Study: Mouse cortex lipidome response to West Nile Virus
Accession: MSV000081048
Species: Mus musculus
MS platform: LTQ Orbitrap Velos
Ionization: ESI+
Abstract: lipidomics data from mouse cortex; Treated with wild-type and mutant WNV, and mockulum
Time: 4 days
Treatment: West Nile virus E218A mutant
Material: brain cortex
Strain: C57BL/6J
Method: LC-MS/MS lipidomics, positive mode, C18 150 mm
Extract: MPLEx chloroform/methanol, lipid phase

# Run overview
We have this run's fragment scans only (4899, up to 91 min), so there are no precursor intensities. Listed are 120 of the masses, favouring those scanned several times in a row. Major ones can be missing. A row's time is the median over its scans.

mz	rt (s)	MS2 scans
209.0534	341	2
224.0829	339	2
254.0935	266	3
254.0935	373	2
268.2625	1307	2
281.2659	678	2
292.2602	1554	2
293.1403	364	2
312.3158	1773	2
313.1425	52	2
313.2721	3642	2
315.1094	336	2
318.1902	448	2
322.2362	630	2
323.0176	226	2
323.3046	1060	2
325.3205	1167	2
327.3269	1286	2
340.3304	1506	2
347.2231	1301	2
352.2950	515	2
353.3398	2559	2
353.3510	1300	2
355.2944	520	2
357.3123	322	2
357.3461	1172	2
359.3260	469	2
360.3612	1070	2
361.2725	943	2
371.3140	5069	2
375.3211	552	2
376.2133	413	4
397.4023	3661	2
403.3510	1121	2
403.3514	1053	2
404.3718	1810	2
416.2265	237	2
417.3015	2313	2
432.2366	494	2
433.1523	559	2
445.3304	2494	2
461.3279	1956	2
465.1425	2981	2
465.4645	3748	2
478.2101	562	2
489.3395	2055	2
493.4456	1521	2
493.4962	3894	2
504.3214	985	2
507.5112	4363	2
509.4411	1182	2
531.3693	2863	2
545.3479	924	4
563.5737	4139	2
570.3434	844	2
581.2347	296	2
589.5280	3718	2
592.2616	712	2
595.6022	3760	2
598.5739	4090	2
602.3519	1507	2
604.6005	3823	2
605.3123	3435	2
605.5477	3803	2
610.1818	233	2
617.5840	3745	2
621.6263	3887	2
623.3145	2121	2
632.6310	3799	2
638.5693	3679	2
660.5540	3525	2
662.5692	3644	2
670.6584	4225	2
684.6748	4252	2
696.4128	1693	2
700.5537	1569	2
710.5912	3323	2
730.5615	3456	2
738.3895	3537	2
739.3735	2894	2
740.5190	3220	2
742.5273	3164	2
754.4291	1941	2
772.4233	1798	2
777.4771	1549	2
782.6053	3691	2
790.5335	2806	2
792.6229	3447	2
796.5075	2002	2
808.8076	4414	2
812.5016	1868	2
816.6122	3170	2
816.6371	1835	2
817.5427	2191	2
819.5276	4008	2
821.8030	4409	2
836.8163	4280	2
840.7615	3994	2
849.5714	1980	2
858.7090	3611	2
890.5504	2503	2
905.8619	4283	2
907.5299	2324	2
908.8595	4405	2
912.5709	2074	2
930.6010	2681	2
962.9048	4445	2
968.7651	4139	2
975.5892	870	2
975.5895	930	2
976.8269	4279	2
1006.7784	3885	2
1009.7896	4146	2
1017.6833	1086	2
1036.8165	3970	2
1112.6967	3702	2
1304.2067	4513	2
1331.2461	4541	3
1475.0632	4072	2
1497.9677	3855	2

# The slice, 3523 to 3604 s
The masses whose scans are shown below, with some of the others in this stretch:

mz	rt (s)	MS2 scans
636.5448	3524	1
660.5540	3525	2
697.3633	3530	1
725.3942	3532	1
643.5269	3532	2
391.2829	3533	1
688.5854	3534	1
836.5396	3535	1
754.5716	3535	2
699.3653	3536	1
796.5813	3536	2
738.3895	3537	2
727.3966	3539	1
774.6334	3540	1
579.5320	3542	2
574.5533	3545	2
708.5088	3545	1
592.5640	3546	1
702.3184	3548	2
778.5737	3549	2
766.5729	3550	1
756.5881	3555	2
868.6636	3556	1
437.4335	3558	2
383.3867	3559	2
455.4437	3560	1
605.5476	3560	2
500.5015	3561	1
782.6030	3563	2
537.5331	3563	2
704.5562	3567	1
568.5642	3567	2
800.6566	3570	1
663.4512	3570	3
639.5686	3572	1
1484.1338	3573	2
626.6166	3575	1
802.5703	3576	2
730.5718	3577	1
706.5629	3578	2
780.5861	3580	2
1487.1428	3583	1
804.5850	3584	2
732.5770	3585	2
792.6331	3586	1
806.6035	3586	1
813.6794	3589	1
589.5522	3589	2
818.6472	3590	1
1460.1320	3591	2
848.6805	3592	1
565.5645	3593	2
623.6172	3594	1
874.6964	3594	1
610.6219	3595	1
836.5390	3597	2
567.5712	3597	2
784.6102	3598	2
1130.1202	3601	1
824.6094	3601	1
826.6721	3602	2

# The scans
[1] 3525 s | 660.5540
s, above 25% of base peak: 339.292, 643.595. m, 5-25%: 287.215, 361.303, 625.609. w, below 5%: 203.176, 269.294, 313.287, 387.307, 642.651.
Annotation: Best ion formula, uncertain: C41H74NO5+. Some main peaks are unassigned, so the spectrum may be mixed.

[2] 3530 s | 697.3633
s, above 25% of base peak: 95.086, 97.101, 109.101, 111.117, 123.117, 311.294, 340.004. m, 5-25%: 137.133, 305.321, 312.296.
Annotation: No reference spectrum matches. No confident formula. By mass alone: 123.117 C9H15+, 111.117 C8H15+, 109.101 C8H13+, 97.101 C7H13+, 95.086 C7H11+.

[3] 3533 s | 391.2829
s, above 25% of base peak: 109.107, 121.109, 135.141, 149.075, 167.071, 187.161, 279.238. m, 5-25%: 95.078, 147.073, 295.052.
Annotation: Best ion formula, uncertain: C24H39O4+. A better scan would help confirm this. Some main peaks are unassigned, so the spectrum may be mixed.

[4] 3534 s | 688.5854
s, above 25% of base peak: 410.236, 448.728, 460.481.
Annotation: Best ion formula, uncertain: C43H78NO5+. A better scan would help confirm this.

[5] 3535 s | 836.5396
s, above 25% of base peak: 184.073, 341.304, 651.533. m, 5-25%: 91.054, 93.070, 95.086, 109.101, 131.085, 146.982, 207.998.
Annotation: Tentatively the lipid PS 40:6 (C46H78NO10P, [M+H]+).

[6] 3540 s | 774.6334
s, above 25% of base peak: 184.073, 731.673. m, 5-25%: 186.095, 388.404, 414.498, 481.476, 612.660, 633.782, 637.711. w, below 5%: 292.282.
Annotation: Lipid: PC O-36:1 (C44H88NO7P, [M+H]+). Only the total of carbons and double bonds is known.

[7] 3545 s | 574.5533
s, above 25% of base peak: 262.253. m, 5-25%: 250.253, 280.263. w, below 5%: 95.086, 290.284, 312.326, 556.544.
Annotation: Ion formula C38H72NO2+; adduct and structure open. Likely class: Fatty Acyls.

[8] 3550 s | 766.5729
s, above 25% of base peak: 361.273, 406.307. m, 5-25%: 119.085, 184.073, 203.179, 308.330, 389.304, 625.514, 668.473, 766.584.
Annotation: Ion formula C44H81NO7P+; adduct and structure open. Likely class: Glycerophospholipids.

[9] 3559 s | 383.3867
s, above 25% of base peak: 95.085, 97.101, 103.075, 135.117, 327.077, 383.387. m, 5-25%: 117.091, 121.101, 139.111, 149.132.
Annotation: Ion C25H51O2+, likely [M+H]+ of C25H50O2; structure open. Likely class: Fatty Acyls.
Candidates for C25H50O2 [M+H]+, with the chance of each: Methyl tetracosanoate, CCCCCCCCCCCCCCCCCCCCCCCC(=O)OC (38%); other (62%)

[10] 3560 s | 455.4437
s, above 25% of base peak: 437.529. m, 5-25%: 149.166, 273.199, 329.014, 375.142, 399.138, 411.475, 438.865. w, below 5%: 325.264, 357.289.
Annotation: Best ion formula, uncertain: C29H59O3+. A better scan would help confirm this.

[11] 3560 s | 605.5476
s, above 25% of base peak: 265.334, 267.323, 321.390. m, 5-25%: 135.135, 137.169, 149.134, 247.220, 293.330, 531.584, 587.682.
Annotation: Best ion formula, uncertain: C39H73O4+.

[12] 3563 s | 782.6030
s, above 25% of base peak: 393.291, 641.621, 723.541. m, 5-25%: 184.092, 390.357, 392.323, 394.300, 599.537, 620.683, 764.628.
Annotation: Best ion formula, uncertain: C45H85NO7P+. Likely class: Glycerophospholipids.

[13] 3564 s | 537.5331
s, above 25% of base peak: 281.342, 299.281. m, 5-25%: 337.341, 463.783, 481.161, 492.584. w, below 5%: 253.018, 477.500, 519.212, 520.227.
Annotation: Ion formula C34H69N2O2+; adduct and structure open. A better scan would help confirm this.

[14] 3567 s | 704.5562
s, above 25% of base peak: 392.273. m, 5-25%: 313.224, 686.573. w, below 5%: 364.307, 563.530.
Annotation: Best ion formula, uncertain: C39H79NO7P+. A better scan would help confirm this.

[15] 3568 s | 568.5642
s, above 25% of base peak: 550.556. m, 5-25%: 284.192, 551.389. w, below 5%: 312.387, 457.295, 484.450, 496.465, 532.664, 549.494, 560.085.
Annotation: Probably Cer 36:0;O2, C36H73NO3, as [M+H]+.

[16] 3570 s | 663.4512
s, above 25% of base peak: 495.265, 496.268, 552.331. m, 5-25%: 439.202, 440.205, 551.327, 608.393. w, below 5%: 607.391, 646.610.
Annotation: Ion formula C42H64O4P+; adduct and structure open. Some main peaks are unassigned, so the spectrum may be mixed.

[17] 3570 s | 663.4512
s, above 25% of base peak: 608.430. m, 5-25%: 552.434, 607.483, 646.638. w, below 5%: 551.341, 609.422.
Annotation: Ion formula C42H64O4P+; adduct and structure open. A better scan would help confirm this.

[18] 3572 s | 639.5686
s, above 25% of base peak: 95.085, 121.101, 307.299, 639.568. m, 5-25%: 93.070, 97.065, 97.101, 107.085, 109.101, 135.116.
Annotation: Best ion formula, uncertain: C43H75O3+.

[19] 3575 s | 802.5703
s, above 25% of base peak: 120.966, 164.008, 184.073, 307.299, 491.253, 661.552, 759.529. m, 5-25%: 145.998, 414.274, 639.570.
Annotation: Best ion formula, uncertain: C45H82NNaO7P+. Likely class: Glycerophospholipids.

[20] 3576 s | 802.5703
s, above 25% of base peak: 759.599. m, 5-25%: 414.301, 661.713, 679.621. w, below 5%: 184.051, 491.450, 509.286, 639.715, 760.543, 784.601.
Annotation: Best ion formula, uncertain: C45H82NNaO7P+. Another ion of the same compound would help confirm this.

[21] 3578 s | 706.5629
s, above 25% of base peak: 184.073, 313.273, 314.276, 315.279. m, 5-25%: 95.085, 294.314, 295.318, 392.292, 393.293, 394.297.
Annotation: Tentatively the lipid PE O-34:1 (C39H78NO7P, [M+H]+). What was isolated is the M+2 isotope of that ion.

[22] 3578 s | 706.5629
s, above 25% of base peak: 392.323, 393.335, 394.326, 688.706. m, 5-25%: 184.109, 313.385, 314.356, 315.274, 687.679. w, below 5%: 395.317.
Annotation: Best ion formula, uncertain: C39H79NO7P+. What was isolated is the M+2 isotope of that ion.

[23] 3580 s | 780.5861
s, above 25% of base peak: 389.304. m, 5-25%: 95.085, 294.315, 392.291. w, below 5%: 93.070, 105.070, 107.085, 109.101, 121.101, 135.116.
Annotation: Ion formula C45H83NO7P+; adduct and structure open. Likely class: Glycerophospholipids.

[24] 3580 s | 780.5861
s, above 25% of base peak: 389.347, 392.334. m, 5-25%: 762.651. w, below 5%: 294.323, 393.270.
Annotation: Ion formula C45H83NO7P+; adduct and structure open. A better scan would help confirm this.

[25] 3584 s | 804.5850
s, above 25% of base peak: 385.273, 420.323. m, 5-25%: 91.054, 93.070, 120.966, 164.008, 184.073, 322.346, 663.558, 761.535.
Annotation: Best ion formula, uncertain: C47H83NO7P+. Likely class: Glycerophospholipids.

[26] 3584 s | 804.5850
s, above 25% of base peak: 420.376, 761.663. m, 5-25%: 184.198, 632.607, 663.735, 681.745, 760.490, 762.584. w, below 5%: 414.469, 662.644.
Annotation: Best ion formula, uncertain: C47H83NO7P+. A better scan would help confirm this.

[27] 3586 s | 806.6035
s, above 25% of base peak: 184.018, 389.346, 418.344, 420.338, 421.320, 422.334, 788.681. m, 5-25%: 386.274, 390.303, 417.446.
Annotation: Best ion formula, uncertain: C47H85NO7P+. Likely class: Glycerophospholipids.

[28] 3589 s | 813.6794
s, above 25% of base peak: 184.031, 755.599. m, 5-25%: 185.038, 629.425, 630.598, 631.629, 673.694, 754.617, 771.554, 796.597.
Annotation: Best ion formula, uncertain: C47H94N2O6P+. A better scan would help confirm this.

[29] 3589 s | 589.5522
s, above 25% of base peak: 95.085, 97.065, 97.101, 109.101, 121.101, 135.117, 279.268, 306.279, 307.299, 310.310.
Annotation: Best ion formula, uncertain: C39H73O3+.

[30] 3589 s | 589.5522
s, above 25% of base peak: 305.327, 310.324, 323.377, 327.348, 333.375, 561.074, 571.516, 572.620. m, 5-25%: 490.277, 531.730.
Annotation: Ion formula C39H73O3+; adduct and structure open. A better scan would help confirm this.

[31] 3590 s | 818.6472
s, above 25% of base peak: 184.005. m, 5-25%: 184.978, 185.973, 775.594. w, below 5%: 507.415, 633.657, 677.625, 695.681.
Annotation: Best ion formula, uncertain: C47H89NNaO8+. Another ion of the same compound would help confirm this.

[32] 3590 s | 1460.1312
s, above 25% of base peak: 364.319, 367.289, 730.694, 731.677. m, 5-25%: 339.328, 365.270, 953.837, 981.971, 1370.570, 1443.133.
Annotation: Best ion formula, uncertain: C82H161N2O14P2+. Another ion of the same compound would help confirm this. Some main peaks are unassigned, so the spectrum may be mixed.

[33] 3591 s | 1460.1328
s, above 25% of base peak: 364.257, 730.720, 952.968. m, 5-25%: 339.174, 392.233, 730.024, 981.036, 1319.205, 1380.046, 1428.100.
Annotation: Best ion formula, uncertain: C82H161N2O14P2+. Another ion of the same compound would help confirm this.

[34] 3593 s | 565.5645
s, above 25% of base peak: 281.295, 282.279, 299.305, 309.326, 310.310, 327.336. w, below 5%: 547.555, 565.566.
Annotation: [M+H]+ of C36H72N2O2; probably N-[2-(hexadecanoylamino)ethyl]octadecanamide, CCCCCCCCCCCCCCCCCC(=O)NCCNC(=O)CCCCCCCCCCCCCCC or a near isomer. Likely class: Fatty Acyls.

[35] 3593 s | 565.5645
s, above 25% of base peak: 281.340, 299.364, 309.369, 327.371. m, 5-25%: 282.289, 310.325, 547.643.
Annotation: Ion formula C36H73N2O2+; adduct and structure open. A better scan would help confirm this. Some main peaks are unassigned, so the spectrum may be mixed.

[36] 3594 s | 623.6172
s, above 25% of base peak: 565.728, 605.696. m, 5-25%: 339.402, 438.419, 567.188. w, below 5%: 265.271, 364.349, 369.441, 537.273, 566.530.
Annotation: Reads as inorganic or metal-containing ion. A better scan would help confirm this.

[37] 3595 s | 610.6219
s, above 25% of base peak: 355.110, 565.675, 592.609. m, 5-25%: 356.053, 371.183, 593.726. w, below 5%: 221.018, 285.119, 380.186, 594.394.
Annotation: Reads as siloxane background ion. A better scan would help confirm this.

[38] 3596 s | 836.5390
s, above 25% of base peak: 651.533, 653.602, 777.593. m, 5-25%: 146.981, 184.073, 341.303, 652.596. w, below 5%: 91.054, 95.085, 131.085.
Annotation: Ion formula C46H79NO10P+; adduct and structure open.

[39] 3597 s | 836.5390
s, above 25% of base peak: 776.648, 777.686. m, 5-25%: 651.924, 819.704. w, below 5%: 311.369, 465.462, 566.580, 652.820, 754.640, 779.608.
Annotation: Ion formula C46H79NO10P+; adduct and structure open. A better scan would help confirm this. Some main peaks are unassigned, so the spectrum may be mixed.

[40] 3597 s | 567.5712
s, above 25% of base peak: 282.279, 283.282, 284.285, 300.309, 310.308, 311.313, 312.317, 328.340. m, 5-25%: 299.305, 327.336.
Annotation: Ion formula C36H73N2O2+; adduct and structure open. What was isolated is the M+2 isotope of that ion.

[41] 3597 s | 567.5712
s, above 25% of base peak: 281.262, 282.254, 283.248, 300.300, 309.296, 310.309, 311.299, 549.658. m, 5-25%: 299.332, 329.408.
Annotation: Best ion formula, uncertain: C36H73N2O2+. What was isolated is the M+2 isotope of that ion.

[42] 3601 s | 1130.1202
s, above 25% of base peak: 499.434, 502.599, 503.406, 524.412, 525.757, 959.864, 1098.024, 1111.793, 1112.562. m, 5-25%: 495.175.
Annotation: Best ion formula, uncertain: C72H145N4O4+. Another ion of the same compound would help confirm this. Some main peaks are unassigned, so the spectrum may be mixed.

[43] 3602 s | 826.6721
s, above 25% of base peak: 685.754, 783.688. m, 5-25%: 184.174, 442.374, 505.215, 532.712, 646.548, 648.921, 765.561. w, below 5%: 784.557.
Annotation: Best ion formula, uncertain: C48H92NO9+. Another ion of the same compound would help confirm this.

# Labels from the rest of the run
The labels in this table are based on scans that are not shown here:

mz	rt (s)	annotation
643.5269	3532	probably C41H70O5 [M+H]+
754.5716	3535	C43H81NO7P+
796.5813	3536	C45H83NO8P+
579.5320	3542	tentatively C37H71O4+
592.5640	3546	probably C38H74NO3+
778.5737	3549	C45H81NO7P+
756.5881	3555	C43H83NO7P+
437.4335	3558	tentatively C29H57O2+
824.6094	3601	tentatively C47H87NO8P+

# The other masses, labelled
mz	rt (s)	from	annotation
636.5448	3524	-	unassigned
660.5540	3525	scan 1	tentatively C41H74NO5+ (the spectrum may be mixed)
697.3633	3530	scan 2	unassigned
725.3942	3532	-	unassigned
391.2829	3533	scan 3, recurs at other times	tentatively C24H39O4+ (the spectrum may be mixed) (perhaps background, or a peak's tail)
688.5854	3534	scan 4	tentatively C43H78NO5+
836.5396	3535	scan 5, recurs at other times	tentatively PS 40:6, C46H78NO10P [M+H]+ (perhaps background, or a peak's tail)
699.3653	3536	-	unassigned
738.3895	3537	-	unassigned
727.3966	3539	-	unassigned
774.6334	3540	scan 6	PC O-36:1, C44H88NO7P [M+H]+
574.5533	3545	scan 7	C38H72NO2+
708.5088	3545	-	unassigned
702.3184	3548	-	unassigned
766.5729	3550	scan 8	C44H81NO7P+
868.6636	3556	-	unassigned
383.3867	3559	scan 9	probably C25H50O2 [M+H]+
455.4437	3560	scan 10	tentatively C29H59O3+
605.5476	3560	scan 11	tentatively C39H73O4+
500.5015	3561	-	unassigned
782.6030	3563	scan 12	tentatively C45H85NO7P+
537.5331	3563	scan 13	probably C34H69N2O2+
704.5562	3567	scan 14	tentatively C39H79NO7P+
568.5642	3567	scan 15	likely Cer 36:0;O2, C36H73NO3 [M+H]+
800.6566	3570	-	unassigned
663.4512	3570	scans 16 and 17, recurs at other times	probably C42H64O4P+ (the spectrum may be mixed) (perhaps background, or a peak's tail)
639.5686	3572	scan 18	tentatively C43H75O3+
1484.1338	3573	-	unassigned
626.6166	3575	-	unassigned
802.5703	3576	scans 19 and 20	tentatively C45H82NNaO7P+
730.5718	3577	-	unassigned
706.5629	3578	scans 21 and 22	perhaps an isotope peak of C39H79NO7P+
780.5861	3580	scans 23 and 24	C45H83NO7P+
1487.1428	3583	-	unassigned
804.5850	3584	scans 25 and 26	tentatively C47H83NO7P+
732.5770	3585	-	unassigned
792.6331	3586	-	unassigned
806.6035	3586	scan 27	tentatively C47H85NO7P+
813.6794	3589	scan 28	tentatively C47H94N2O6P+
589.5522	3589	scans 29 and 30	tentatively C39H73O3+
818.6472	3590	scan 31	tentatively C47H89NNaO8+
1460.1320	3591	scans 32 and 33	tentatively C82H161N2O14P2+ (the spectrum may be mixed)
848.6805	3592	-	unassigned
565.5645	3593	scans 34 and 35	likely N-[2-(hexadecanoylamino)ethyl]octadecanamide or an isomer, C36H72N2O2 [M+H]+, usually a lab contaminant
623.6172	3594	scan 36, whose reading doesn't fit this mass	unassigned
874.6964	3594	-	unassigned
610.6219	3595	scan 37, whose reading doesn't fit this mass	unassigned
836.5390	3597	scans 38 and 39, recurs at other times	probably C46H79NO10P+ (perhaps background, or a peak's tail)
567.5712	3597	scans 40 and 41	perhaps an isotope peak of C36H73N2O2+
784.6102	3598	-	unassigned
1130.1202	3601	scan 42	tentatively C72H145N4O4+ (the spectrum may be mixed)
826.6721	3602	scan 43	tentatively C48H92NO9+